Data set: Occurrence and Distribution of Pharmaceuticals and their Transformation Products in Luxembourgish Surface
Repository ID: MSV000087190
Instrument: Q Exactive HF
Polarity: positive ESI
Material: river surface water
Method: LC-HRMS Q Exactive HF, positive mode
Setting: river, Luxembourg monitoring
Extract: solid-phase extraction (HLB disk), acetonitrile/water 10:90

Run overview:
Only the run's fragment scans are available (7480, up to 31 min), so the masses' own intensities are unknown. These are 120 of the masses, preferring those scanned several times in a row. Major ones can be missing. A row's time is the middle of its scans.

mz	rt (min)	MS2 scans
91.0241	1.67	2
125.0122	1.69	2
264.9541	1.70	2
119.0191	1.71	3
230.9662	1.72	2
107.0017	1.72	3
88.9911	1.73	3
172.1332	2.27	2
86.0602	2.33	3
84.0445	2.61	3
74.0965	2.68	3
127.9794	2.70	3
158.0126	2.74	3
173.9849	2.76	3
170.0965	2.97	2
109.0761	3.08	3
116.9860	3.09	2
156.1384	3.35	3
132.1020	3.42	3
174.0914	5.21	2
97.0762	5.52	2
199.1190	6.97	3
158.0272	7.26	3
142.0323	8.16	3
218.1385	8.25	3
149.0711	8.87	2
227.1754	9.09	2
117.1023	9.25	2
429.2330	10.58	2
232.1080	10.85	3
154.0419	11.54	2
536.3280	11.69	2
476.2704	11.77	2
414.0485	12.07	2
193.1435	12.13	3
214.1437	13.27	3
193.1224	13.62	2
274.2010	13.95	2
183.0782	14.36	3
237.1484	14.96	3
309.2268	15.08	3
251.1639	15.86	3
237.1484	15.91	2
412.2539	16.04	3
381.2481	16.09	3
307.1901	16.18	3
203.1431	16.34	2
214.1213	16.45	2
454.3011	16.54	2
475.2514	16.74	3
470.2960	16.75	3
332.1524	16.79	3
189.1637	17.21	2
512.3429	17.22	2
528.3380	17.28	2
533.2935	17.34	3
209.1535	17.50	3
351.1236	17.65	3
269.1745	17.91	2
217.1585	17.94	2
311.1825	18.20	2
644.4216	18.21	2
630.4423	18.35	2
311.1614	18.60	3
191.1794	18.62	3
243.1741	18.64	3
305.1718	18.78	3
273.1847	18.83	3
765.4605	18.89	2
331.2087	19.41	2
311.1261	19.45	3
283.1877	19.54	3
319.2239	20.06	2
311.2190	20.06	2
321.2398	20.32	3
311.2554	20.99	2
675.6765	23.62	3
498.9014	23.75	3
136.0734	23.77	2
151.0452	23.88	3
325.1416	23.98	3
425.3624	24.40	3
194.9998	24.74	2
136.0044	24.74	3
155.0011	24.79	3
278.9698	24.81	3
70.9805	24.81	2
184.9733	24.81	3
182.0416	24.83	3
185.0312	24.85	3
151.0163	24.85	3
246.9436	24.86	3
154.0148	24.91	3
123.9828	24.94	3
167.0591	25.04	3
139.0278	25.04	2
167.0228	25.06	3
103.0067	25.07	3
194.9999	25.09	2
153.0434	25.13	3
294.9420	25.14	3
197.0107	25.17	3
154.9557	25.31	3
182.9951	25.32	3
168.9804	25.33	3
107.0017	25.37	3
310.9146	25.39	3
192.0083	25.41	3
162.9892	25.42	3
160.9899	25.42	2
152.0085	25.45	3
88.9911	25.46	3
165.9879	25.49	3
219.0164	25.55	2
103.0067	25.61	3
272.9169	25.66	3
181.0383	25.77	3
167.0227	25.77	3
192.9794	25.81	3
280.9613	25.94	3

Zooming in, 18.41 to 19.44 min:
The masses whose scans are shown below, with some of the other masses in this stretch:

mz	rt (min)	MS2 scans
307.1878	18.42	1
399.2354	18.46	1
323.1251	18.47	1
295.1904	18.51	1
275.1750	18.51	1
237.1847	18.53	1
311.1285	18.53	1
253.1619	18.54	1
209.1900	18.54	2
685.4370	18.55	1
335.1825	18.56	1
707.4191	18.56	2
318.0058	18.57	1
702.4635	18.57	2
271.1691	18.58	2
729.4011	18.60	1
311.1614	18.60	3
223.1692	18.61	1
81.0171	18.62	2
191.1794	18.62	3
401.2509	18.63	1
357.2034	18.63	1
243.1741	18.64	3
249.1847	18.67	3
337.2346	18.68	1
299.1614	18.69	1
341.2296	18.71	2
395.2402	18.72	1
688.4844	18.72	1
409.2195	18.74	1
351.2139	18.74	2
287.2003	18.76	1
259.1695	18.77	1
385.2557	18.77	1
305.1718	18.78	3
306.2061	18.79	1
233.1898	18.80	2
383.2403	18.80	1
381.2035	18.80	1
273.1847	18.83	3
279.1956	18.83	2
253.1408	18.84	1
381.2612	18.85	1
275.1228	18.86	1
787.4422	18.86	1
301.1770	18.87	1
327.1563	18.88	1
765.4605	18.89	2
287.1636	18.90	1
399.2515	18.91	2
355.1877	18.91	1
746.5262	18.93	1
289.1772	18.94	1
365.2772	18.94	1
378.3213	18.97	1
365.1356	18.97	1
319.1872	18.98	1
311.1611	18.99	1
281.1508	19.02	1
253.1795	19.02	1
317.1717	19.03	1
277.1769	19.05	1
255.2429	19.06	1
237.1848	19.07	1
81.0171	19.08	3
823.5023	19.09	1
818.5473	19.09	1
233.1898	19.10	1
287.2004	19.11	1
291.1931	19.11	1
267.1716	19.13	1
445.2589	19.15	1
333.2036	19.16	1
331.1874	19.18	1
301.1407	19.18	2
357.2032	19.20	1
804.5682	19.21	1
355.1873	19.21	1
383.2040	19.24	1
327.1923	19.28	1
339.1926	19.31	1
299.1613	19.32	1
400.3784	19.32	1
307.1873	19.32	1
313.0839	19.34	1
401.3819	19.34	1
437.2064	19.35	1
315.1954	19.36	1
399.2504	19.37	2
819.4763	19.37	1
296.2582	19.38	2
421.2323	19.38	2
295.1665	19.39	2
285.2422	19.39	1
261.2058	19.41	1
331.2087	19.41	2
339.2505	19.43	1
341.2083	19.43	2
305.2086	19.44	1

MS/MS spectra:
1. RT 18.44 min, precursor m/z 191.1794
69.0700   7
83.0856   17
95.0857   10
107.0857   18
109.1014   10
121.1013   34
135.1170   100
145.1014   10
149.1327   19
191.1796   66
Ion formula C14H23+; adduct and structure open.
Assigned peaks: 191.1796 precursor | 149.1327 C11H17+ (loss of C3H6) | 135.1170 C10H15+ (loss of C4H8) | 121.1013 C9H13+ (loss of C5H10) | 109.1014 C8H13+ (loss of C6H10) | 107.0857 C8H11+ (loss of C6H12) | 95.0857 C7H11+ (loss of C7H12) | 83.0856 C6H11+ | 69.0700 C5H9+

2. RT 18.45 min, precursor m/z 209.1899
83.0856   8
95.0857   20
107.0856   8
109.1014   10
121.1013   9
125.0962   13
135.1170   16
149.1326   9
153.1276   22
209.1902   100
Ion formula C14H25O+; adduct and structure open.
Assigned peaks: 209.1902 precursor | 153.1276 C10H17O+ (loss of C4H8) | 149.1326 C11H17+ (loss of C3H8O) | 135.1170 C10H15+ (loss of C4H10O) | 125.0962 C8H13O+ (loss of C6H12) | 121.1013 C9H13+ (loss of C5H12O) | 109.1014 C8H13+ | 107.0856 C8H11+ | 95.0857 C7H11+ | 83.0856 C6H11+

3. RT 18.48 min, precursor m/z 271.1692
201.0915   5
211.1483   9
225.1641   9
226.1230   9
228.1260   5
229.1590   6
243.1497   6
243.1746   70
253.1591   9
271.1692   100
Ion formula C18H23O2+; adduct and structure open.
Assigned peaks: 271.1692 precursor | 253.1591 C18H21O+ (loss of H2O) | 243.1746 C17H23O+ (loss of CO) | 229.1590 C16H21O+ (loss of C2H2O) | 225.1641 C17H21+ (loss of CH2O2) | 211.1483 C16H19+ (loss of C2H4O2) | 201.0915 C13H13O2+ (loss of C5H10)

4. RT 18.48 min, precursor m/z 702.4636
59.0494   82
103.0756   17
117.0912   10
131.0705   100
Likely formula C33H64O14 ([M+NH4]+, ion C33H68NO14+).
Assigned peaks: 131.0705 C6H11O3+ | 117.0912 C6H13O2+ | 103.0756 C5H11O2+ | 59.0494 C3H7O+

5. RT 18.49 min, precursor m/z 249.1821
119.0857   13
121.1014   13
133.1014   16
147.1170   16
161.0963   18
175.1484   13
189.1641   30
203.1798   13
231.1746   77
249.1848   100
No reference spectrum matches. Formula: undetermined.

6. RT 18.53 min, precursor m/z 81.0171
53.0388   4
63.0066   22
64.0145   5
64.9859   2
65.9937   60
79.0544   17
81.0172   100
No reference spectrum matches. Formula: undetermined. Mass differences fit H2O to 63.0066.

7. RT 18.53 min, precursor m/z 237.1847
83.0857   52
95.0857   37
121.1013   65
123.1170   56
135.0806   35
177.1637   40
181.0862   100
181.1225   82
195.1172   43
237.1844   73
Ion formula C15H25O2+; adduct and structure open.
Assigned peaks: 237.1844 precursor | 181.1225 C11H17O2+ (loss of C4H8) | 177.1637 C13H21+ (loss of C2H4O2) | 135.0806 C9H11O+ | 123.1170 C9H15+ | 121.1013 C9H13+ | 95.0857 C7H11+ | 83.0857 C6H11+
Structure candidates for C15H24O2 [M+H]+, most likely first: 9% farnesoic acid, CC(C)=CCCC(C)=CCCC(C)=CC(=O)O | 5% Sanghuanglin, C=C1CCCC(C)(C)C1CCC(C)=CC(=O)O | 86% not listed

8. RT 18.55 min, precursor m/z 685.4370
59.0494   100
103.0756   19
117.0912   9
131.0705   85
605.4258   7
Comes out with scan 4, and the two masses fit one molecule, C33H64O14, as [M+NH4]+ there and [M+H]+ here. So this ion is probably C33H65O14+.
Assigned peaks: 605.4258 C32H61O10+ (loss of CH4O4) | 131.0705 C6H11O3+ | 117.0912 C6H13O2+ | 103.0756 C5H11O2+ | 59.0494 C3H7O+

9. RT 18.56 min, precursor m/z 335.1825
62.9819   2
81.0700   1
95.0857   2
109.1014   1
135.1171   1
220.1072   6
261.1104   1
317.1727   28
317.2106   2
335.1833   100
Ion formula probably C17H28NaO5+.
Assigned peaks: 335.1833 precursor | 317.1727 C17H26NaO4+ (loss of H2O) | 261.1104 C13H18NaO4+ (loss of C4H10O) | 109.1014 C8H13+ | 95.0857 C7H11+ | 81.0700 C6H9+

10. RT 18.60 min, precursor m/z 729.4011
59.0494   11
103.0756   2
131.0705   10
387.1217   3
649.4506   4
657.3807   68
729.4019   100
Appears at about the same time as scan 4, and the two masses fit one molecule, C33H64O14, as [M+NH4]+ there and [M+2Na-H]+ here. Going by this scan only: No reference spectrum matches. Ranked ion formulas (unconfirmed): C44H57O9+ 0.42; C32H61N2O16+ 0.22. Low-mass fragments fit 131.0705 C6H11O3+, 59.0494 C3H7O+.

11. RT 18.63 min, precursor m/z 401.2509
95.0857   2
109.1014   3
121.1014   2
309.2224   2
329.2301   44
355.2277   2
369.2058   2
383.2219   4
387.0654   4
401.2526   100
Ion formula probably C19H38NaO7+. Another ion of the same compound would help confirm this.
Assigned peaks: 401.2526 precursor | 329.2301 C16H34NaO5+ (loss of C3H4O2) | 121.1014 C9H13+ | 109.1014 C8H13+ | 95.0857 C7H11+

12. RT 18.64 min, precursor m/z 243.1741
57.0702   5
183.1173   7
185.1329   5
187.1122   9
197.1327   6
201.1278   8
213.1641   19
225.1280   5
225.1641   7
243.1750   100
Ion formula C17H23O+; adduct and structure open.
Assigned peaks: 243.1750 precursor | 225.1641 C17H21+ (loss of H2O) | 213.1641 C16H21+ (loss of CH2O) | 201.1278 C14H17O+ (loss of C3H6) | 197.1327 C15H17+ (loss of C2H6O) | 187.1122 C13H15O+ (loss of C4H8) | 185.1329 C14H17+ (loss of C3H6O) | 183.1173 C14H15+ (loss of C3H8O) | 57.0702 C4H9+

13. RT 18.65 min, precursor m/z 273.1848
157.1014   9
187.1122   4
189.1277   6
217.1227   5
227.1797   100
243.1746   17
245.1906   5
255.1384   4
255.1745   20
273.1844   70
Ion formula C18H25O2+; adduct and structure open.
Assigned peaks: 273.1844 precursor | 255.1745 C18H23O+ (loss of H2O) | 245.1906 C17H25O+ (loss of CO) | 243.1746 C17H23O+ (loss of CH2O) | 227.1797 C17H23+ (loss of CH2O2) | 217.1227 C14H17O2+ (loss of C4H8) | 189.1277 C13H17O+ (loss of C5H8O) | 157.1014 C12H13+

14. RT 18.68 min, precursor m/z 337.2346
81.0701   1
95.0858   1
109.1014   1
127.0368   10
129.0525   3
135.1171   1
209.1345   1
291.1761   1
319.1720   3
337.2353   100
Likely formula C18H34O4 ([M+Na]+, ion C18H34NaO4+).
Assigned peaks: 337.2353 precursor | 135.1171 C10H15+ | 129.0525 C4H10NaO3+ | 127.0368 C4H8NaO3+ | 109.1014 C8H13+ | 95.0858 C7H11+ | 81.0701 C6H9+

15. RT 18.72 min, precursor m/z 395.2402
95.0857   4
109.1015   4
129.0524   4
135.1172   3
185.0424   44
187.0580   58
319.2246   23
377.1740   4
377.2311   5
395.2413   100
Ion formula probably C20H36NaO6+.
Assigned peaks: 395.2413 precursor | 377.2311 C20H34NaO5+ (loss of H2O) | 319.2246 C18H32NaO3+ (loss of C2H4O3) | 187.0580 C6H12NaO5+ | 185.0424 C6H10NaO5+ | 135.1172 C10H15+ | 129.0524 C4H10NaO3+ | 109.1015 C8H13+ | 95.0857 C7H11+

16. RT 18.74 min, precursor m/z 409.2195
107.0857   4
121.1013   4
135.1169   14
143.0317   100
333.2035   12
Likely formula C20H34O7 ([M+Na]+, ion C20H34NaO7+).
Assigned peaks: 333.2035 C18H30NaO4+ (loss of C2H4O3) | 143.0317 C4H8NaO4+ | 135.1169 C10H15+ | 121.1013 C9H13+

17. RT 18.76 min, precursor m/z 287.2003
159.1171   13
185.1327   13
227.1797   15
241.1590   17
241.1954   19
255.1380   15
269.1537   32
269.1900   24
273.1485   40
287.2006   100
Ion formula C19H27O2+; adduct and structure open. May be an in-source fragment.
Assigned peaks: 287.2006 precursor | 269.1900 C19H25O+ (loss of H2O) | 241.1954 C18H25+ (loss of CH2O2) | 241.1590 C17H21O+ (loss of C2H6O) | 227.1797 C17H23+ (loss of C2H4O2) | 185.1327 C14H17+ | 159.1171 C12H15+

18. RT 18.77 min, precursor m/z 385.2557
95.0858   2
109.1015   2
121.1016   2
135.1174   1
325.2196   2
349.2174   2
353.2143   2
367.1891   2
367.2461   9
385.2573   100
Likely formula C19H38O6 ([M+Na]+, ion C19H38NaO6+).
Assigned peaks: 385.2573 precursor | 367.2461 C19H36NaO5+ (loss of H2O) | 135.1174 C10H15+ | 121.1016 C9H13+ | 109.1015 C8H13+ | 95.0858 C7H11+

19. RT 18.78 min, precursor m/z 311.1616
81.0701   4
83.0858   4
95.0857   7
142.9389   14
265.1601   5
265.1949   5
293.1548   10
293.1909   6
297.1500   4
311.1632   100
Ion formula C18H24NaO3+; adduct and structure open. Another ion of the same compound would help confirm this.
Assigned peaks: 311.1632 precursor | 95.0857 C7H11+ | 83.0858 C6H11+ | 81.0701 C6H9+

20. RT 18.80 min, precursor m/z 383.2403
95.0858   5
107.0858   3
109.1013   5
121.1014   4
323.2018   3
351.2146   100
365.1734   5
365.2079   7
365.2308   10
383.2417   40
Likely formula C19H36O6 ([M+Na]+, ion C19H36NaO6+).
Assigned peaks: 383.2417 precursor | 365.2308 C19H34NaO5+ (loss of H2O) | 351.2146 C18H32NaO5+ (loss of CH4O) | 109.1013 C8H13+ | 95.0858 C7H11+

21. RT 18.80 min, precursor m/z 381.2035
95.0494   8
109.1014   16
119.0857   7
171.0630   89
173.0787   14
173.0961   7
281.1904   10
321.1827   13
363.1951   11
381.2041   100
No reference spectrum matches. Ranked ion formulas (unconfirmed): C22H30NaO4+ 0.17. Mass differences fit C2H4O2 to 321.1827. Low-mass fragments fit 119.0857 C9H11+, 109.1014 C8H13+, 95.0494 C6H7O+.

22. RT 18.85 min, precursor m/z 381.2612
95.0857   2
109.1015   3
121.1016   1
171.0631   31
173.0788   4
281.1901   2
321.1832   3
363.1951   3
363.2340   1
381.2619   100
Ion formula probably C20H38NaO5+. Another ion of the same compound would help confirm this.
Assigned peaks: 381.2619 precursor | 173.0788 C6H14NaO4+ | 171.0631 C6H12NaO4+ | 121.1016 C9H13+ | 109.1015 C8H13+ | 95.0857 C7H11+

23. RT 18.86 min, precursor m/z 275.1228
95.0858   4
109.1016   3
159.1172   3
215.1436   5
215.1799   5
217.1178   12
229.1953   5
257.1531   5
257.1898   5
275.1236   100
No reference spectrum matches. Formula: undetermined. Low-mass fragments fit 159.1172 C12H15+, 109.1016 C8H13+, 95.0858 C7H11+.

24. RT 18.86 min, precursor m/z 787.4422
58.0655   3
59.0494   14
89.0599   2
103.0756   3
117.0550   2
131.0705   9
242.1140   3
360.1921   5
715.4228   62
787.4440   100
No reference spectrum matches. Formula: undetermined. Low-mass fragments fit 131.0705 C6H11O3+, 59.0494 C3H7O+, 58.0655 C3H8N+.

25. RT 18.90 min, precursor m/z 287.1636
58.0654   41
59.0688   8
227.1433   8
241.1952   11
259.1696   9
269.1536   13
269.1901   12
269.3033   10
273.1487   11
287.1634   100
Ion formula probably C18H23O3+. This scan alone may not settle the call.
Assigned peaks: 287.1634 precursor | 273.1487 C17H21O3+ (loss of CH2) | 269.1536 C18H21O2+ (loss of H2O) | 259.1696 C17H23O2+ (loss of CO) | 227.1433 C16H19O+ (loss of C2H4O2)

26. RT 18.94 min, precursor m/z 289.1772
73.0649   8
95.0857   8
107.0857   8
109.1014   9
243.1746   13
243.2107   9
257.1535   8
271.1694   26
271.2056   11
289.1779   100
Ion formula C16H26NaO3+; adduct and structure open. Another ion of the same compound would help confirm this.
Assigned peaks: 289.1779 precursor | 109.1014 C8H13+ | 107.0857 C8H11+ | 95.0857 C7H11+ | 73.0649 C4H9O+

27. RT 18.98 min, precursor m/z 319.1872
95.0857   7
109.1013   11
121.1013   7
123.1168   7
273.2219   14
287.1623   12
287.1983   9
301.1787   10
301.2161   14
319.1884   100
Ion formula probably C17H28NaO4+. Another ion of the same compound would help confirm this.
Assigned peaks: 319.1884 precursor | 301.1787 C17H26NaO3+ (loss of H2O) | 287.1623 C16H24NaO3+ (loss of CH4O) | 123.1168 C9H15+ | 121.1013 C9H13+ | 109.1013 C8H13+ | 95.0857 C7H11+

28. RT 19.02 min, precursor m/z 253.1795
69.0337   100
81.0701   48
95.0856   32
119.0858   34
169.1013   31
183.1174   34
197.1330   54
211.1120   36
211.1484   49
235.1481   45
Likely formula C15H24O3 ([M+H]+, ion C15H25O3+).
Assigned peaks: 183.1174 C14H15+ | 169.1013 C13H13+ | 119.0858 C9H11+ | 95.0856 C7H11+ | 81.0701 C6H9+ | 69.0337 C4H5O+

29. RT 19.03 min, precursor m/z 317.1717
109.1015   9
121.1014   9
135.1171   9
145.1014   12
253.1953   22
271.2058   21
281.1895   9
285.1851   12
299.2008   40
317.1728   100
Ion formula probably C17H26NaO4+.
Assigned peaks: 317.1728 precursor | 145.1014 C11H13+ | 135.1171 C10H15+ | 121.1014 C9H13+ | 109.1015 C8H13+

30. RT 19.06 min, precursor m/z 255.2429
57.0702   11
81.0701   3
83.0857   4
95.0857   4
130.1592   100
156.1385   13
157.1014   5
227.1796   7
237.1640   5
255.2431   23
Likely formula C15H30N2O ([M+H]+, ion C15H31N2O+).
Assigned peaks: 255.2431 precursor | 156.1385 C9H18NO+ (loss of C6H13N) | 130.1592 C8H20N+ | 57.0702 C4H9+

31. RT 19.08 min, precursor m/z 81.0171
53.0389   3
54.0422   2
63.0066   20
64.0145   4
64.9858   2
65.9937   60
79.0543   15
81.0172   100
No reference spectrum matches. Formula: undetermined. Mass differences fit H2O to 63.0066.

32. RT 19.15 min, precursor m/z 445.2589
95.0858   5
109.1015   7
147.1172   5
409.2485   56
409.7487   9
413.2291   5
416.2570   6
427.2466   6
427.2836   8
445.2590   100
Ion formula probably C26H37O6+.

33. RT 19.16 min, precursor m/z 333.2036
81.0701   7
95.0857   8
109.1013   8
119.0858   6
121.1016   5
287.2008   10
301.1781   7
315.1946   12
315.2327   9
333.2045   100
Ion formula probably C18H30NaO4+. This scan alone may not settle the call.
Assigned peaks: 333.2045 precursor | 315.1946 C18H28NaO3+ (loss of H2O) | 301.1781 C17H26NaO3+ (loss of CH4O) | 121.1016 C9H13+ | 119.0858 C9H11+ | 109.1013 C8H13+ | 95.0857 C7H11+ | 81.0701 C6H9+

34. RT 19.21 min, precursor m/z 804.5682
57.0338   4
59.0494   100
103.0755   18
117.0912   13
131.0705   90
Ion formula probably C39H82NO15+.
Assigned peaks: 131.0705 C6H11O3+ | 117.0912 C6H13O2+ | 103.0755 C5H11O2+ | 59.0494 C3H7O+
Structure candidates for C39H78O15 [M+NH4]+, most likely first: 11% CC(O)COC(C)COC(C)COC(C)COC(C)COC(C)COC(C)COC(C)COC(C)COC(C)COC(C)COC(C)COC(C)C(=O)O (in silico) | 6% CC(O)COC(C)COC(C)COC(C)COC(C)COC(C)COC(C)COC(C)COC(C)COC(C)COC(C)COC(C)COCCC(=O)O | 83% not listed

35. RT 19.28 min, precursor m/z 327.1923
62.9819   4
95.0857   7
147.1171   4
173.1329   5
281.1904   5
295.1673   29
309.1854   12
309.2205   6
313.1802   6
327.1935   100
Ion formula probably C19H28NaO3+. May be an in-source fragment.
Assigned peaks: 327.1935 precursor | 295.1673 C18H24NaO2+ (loss of CH4O) | 173.1329 C13H17+ | 147.1171 C11H15+ | 95.0857 C7H11+

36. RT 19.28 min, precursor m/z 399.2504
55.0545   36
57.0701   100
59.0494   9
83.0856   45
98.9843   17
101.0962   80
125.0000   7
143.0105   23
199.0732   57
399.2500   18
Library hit: Tri(butoxyethyl)phosphate; C18H39O7P; [M+H]+; CCCCOCCOP(=O)(OCCOCCCC)OCCOCCCC.
Assigned peaks: 399.2500 precursor | 199.0732 C6H16O5P+ | 143.0105 C2H8O5P+ | 125.0000 C2H6O4P+ | 101.0962 C6H13O+ | 98.9843 H4O4P+ | 83.0856 C6H11+ | 59.0494 C3H7O+ | 57.0701 C4H9+ | 55.0545 C4H7+

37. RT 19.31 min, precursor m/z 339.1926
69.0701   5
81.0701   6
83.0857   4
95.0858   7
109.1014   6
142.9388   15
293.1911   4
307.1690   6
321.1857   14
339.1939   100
Likely formula C20H28O3 ([M+Na]+, ion C20H28NaO3+).
Assigned peaks: 339.1939 precursor | 109.1014 C8H13+ | 95.0858 C7H11+ | 83.0857 C6H11+ | 81.0701 C6H9+ | 69.0701 C5H9+
Structure candidates for C20H28O3 [M+Na]+, most likely first: 16% CC(C)(O)c1ccc2c(c1)CCC1C(C)(C(=O)O)CCCC21C | 12% Pisiferic acid, CC(C)c1cc2c(cc1O)C1(C(=O)O)CCCC(C)(C)C1CC2 | 72% not listed

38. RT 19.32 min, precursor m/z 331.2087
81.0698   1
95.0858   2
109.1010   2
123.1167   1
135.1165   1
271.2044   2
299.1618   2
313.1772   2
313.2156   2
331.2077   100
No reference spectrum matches. Formula: undetermined. Low-mass fragments fit 135.1165 C10H15+, 123.1167 C9H15+, 109.1010 C8H13+, 95.0858 C7H11+, 81.0698 C6H9+.

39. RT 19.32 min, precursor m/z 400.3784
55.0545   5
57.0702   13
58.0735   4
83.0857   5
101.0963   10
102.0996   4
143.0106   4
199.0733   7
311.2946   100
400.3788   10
[M]+ of C24H50NO3; a weak lead is 2-hydroxyethyl-dimethyl-(2-octadecanoyloxyethyl)azanium, CCCCCCCCCCCCCCCCCC(=O)OCC[N+](C)(C)CCO or something close to it.
Assigned peaks: 400.3788 precursor | 311.2946 C20H39O2+ (loss of C4H11NO) | 101.0963 C6H13O+ | 83.0857 C6H11+ | 57.0702 C4H9+ | 55.0545 C4H7+

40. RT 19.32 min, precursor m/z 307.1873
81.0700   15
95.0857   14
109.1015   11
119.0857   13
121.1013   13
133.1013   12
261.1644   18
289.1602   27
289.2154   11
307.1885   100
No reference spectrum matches. Formula: undetermined. Low-mass fragments fit 121.1013 C9H13+, 109.1015 C8H13+, 95.0857 C7H11+, 81.0700 C6H9+.

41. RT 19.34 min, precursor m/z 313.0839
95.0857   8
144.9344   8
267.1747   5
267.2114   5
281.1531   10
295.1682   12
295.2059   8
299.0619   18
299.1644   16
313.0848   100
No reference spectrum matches. Formula: undetermined. Low-mass fragments fit 95.0857 C7H11+.

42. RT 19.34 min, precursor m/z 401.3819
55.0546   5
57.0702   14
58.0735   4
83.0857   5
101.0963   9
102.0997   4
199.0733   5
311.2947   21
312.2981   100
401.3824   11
Ion formula C24H50NO3+; adduct and structure open. The selected precursor is its M+1 isotope peak.

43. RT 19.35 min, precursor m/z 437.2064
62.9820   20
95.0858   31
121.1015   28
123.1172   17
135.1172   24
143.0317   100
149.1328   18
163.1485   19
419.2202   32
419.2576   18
Appears at about the same time as scan 36, and together they fit one molecule, C18H39O7P, as [M+H]+ there and [M+K]+ here. Going by this scan only: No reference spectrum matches. Formula: undetermined. Low-mass fragments fit 163.1485 C12H19+, 149.1328 C11H17+, 135.1172 C10H15+, 123.1172 C9H15+, 121.1015 C9H13+, 95.0858 C7H11+.

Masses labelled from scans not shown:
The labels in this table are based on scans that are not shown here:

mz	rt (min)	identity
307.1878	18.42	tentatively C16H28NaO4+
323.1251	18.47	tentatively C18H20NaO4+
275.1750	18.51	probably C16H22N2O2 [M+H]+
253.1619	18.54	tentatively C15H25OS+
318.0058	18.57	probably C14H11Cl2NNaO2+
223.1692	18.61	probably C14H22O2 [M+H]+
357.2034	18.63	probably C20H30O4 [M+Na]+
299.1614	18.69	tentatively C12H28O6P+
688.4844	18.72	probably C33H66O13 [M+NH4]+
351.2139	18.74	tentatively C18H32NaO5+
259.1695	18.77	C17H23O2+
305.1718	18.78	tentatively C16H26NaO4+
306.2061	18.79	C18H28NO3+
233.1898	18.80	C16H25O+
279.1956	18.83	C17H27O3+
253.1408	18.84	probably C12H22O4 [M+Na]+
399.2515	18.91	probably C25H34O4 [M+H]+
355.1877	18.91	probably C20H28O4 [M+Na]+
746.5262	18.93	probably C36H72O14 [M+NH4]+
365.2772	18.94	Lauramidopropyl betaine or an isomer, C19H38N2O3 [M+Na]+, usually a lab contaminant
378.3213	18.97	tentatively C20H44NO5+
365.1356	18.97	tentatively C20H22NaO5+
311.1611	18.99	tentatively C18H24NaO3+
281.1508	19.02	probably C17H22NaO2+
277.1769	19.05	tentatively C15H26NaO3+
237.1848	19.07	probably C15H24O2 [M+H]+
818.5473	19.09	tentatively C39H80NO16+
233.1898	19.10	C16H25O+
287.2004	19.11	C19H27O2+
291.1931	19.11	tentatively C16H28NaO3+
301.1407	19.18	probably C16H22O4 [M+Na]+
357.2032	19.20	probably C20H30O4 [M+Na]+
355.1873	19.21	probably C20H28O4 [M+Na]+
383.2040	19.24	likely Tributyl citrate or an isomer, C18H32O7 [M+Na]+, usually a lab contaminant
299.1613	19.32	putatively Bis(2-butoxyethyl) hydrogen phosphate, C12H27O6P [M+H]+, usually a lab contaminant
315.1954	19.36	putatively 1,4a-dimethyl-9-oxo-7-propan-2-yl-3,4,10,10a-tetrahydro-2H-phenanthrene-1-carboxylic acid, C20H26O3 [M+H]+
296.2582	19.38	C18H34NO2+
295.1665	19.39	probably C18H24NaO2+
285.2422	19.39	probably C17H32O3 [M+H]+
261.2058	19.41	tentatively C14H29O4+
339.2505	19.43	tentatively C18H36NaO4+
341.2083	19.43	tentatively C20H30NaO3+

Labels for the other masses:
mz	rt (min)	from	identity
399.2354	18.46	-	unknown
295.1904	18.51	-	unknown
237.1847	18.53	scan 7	C15H25O2+
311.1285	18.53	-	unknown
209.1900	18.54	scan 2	C14H25O+
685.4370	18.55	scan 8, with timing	probably [M+H]+ of the molecule that gives 702.4635 (C33H64O14)
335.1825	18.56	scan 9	tentatively C17H28NaO5+
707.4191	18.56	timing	probably [M+Na]+ of the molecule that gives 702.4635 (C33H64O14)
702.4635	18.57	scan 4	probably C33H64O14 [M+NH4]+
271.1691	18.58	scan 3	C18H23O2+
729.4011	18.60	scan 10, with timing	probably [M+2Na-H]+ of the molecule that gives 702.4635 (C33H64O14)
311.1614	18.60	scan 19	probably C18H24NaO3+
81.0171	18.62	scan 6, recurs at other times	unknown (perhaps background, or a peak's tail)
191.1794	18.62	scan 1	C14H23+
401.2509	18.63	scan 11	tentatively C19H38NaO7+
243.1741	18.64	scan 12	C17H23O+
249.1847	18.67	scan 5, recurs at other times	unknown (perhaps background, or a peak's tail)
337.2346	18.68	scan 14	probably C18H34O4 [M+Na]+
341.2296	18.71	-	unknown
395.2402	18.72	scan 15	tentatively C20H36NaO6+
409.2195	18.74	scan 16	probably C20H34O7 [M+Na]+
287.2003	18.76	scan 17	C19H27O2+
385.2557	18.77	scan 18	probably C19H38O6 [M+Na]+
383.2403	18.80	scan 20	probably C19H36O6 [M+Na]+
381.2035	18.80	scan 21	unknown
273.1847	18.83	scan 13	C18H25O2+
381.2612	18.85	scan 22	tentatively C20H38NaO5+
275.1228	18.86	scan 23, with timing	probably [M+2Na-H]+ of the molecule that gives 253.1408 (C12H22O4)
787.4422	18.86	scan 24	unknown
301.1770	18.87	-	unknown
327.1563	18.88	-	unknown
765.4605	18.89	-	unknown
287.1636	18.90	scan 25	tentatively C18H23O3+
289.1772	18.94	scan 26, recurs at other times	probably C16H26NaO3+ (perhaps background, or a peak's tail)
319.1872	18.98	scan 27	tentatively C17H28NaO4+
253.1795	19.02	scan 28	probably C15H24O3 [M+H]+
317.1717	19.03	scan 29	tentatively C17H26NaO4+
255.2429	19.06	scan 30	probably C15H30N2O [M+H]+
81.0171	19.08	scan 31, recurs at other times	unknown (perhaps background, or a peak's tail)
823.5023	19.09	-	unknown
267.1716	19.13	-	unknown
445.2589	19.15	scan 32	tentatively C26H37O6+
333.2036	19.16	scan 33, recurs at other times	tentatively C18H30NaO4+ (perhaps background, or a peak's tail)
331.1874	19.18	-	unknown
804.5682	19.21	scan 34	tentatively C39H82NO15+
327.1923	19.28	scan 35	tentatively C19H28NaO3+
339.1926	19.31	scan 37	probably C20H28O3 [M+Na]+
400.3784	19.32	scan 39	tentatively 2-hydroxyethyl-dimethyl-(2-octadecanoyloxyethyl)azanium or an isomer, C24H50NO3 [M]+, usually a lab contaminant
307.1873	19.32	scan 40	unknown
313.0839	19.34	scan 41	unknown
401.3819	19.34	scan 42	perhaps an isotope peak of C24H50NO3+
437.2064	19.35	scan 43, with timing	probably [M+K]+ of the molecule that gives 399.2504 (putatively Tri(butoxyethyl)phosphate), usually a lab contaminant
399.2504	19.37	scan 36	putatively Tri(butoxyethyl)phosphate, C18H39O7P [M+H]+, usually a lab contaminant
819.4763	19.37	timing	probably [2M+Na]+ of the molecule that gives 399.2504 (putatively Tri(butoxyethyl)phosphate), usually a lab contaminant
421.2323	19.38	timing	probably [M+Na]+ of the molecule that gives 399.2504 (putatively Tri(butoxyethyl)phosphate), usually a lab contaminant
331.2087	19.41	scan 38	unknown
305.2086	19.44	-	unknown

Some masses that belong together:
- At 18.57 min, 4 masses probably come from one molecule, C33H64O14: 702.4635 [M+NH4]+, 685.4370 [M+H]+, 707.4191 [M+Na]+ and 729.4011 [M+2Na-H]+.
- At 18.84 min, 2 masses probably come from one molecule, C12H22O4: 253.1408 [M+Na]+ and 275.1228 [M+2Na-H]+.
- At 19.37 min, 4 masses probably come from one molecule, putatively Tri(butoxyethyl)phosphate (C18H39O7P), usually a lab contaminant: 399.2504 [M+H]+, 421.2323 [M+Na]+, 437.2064 [M+K]+ and 819.4763 [2M+Na]+.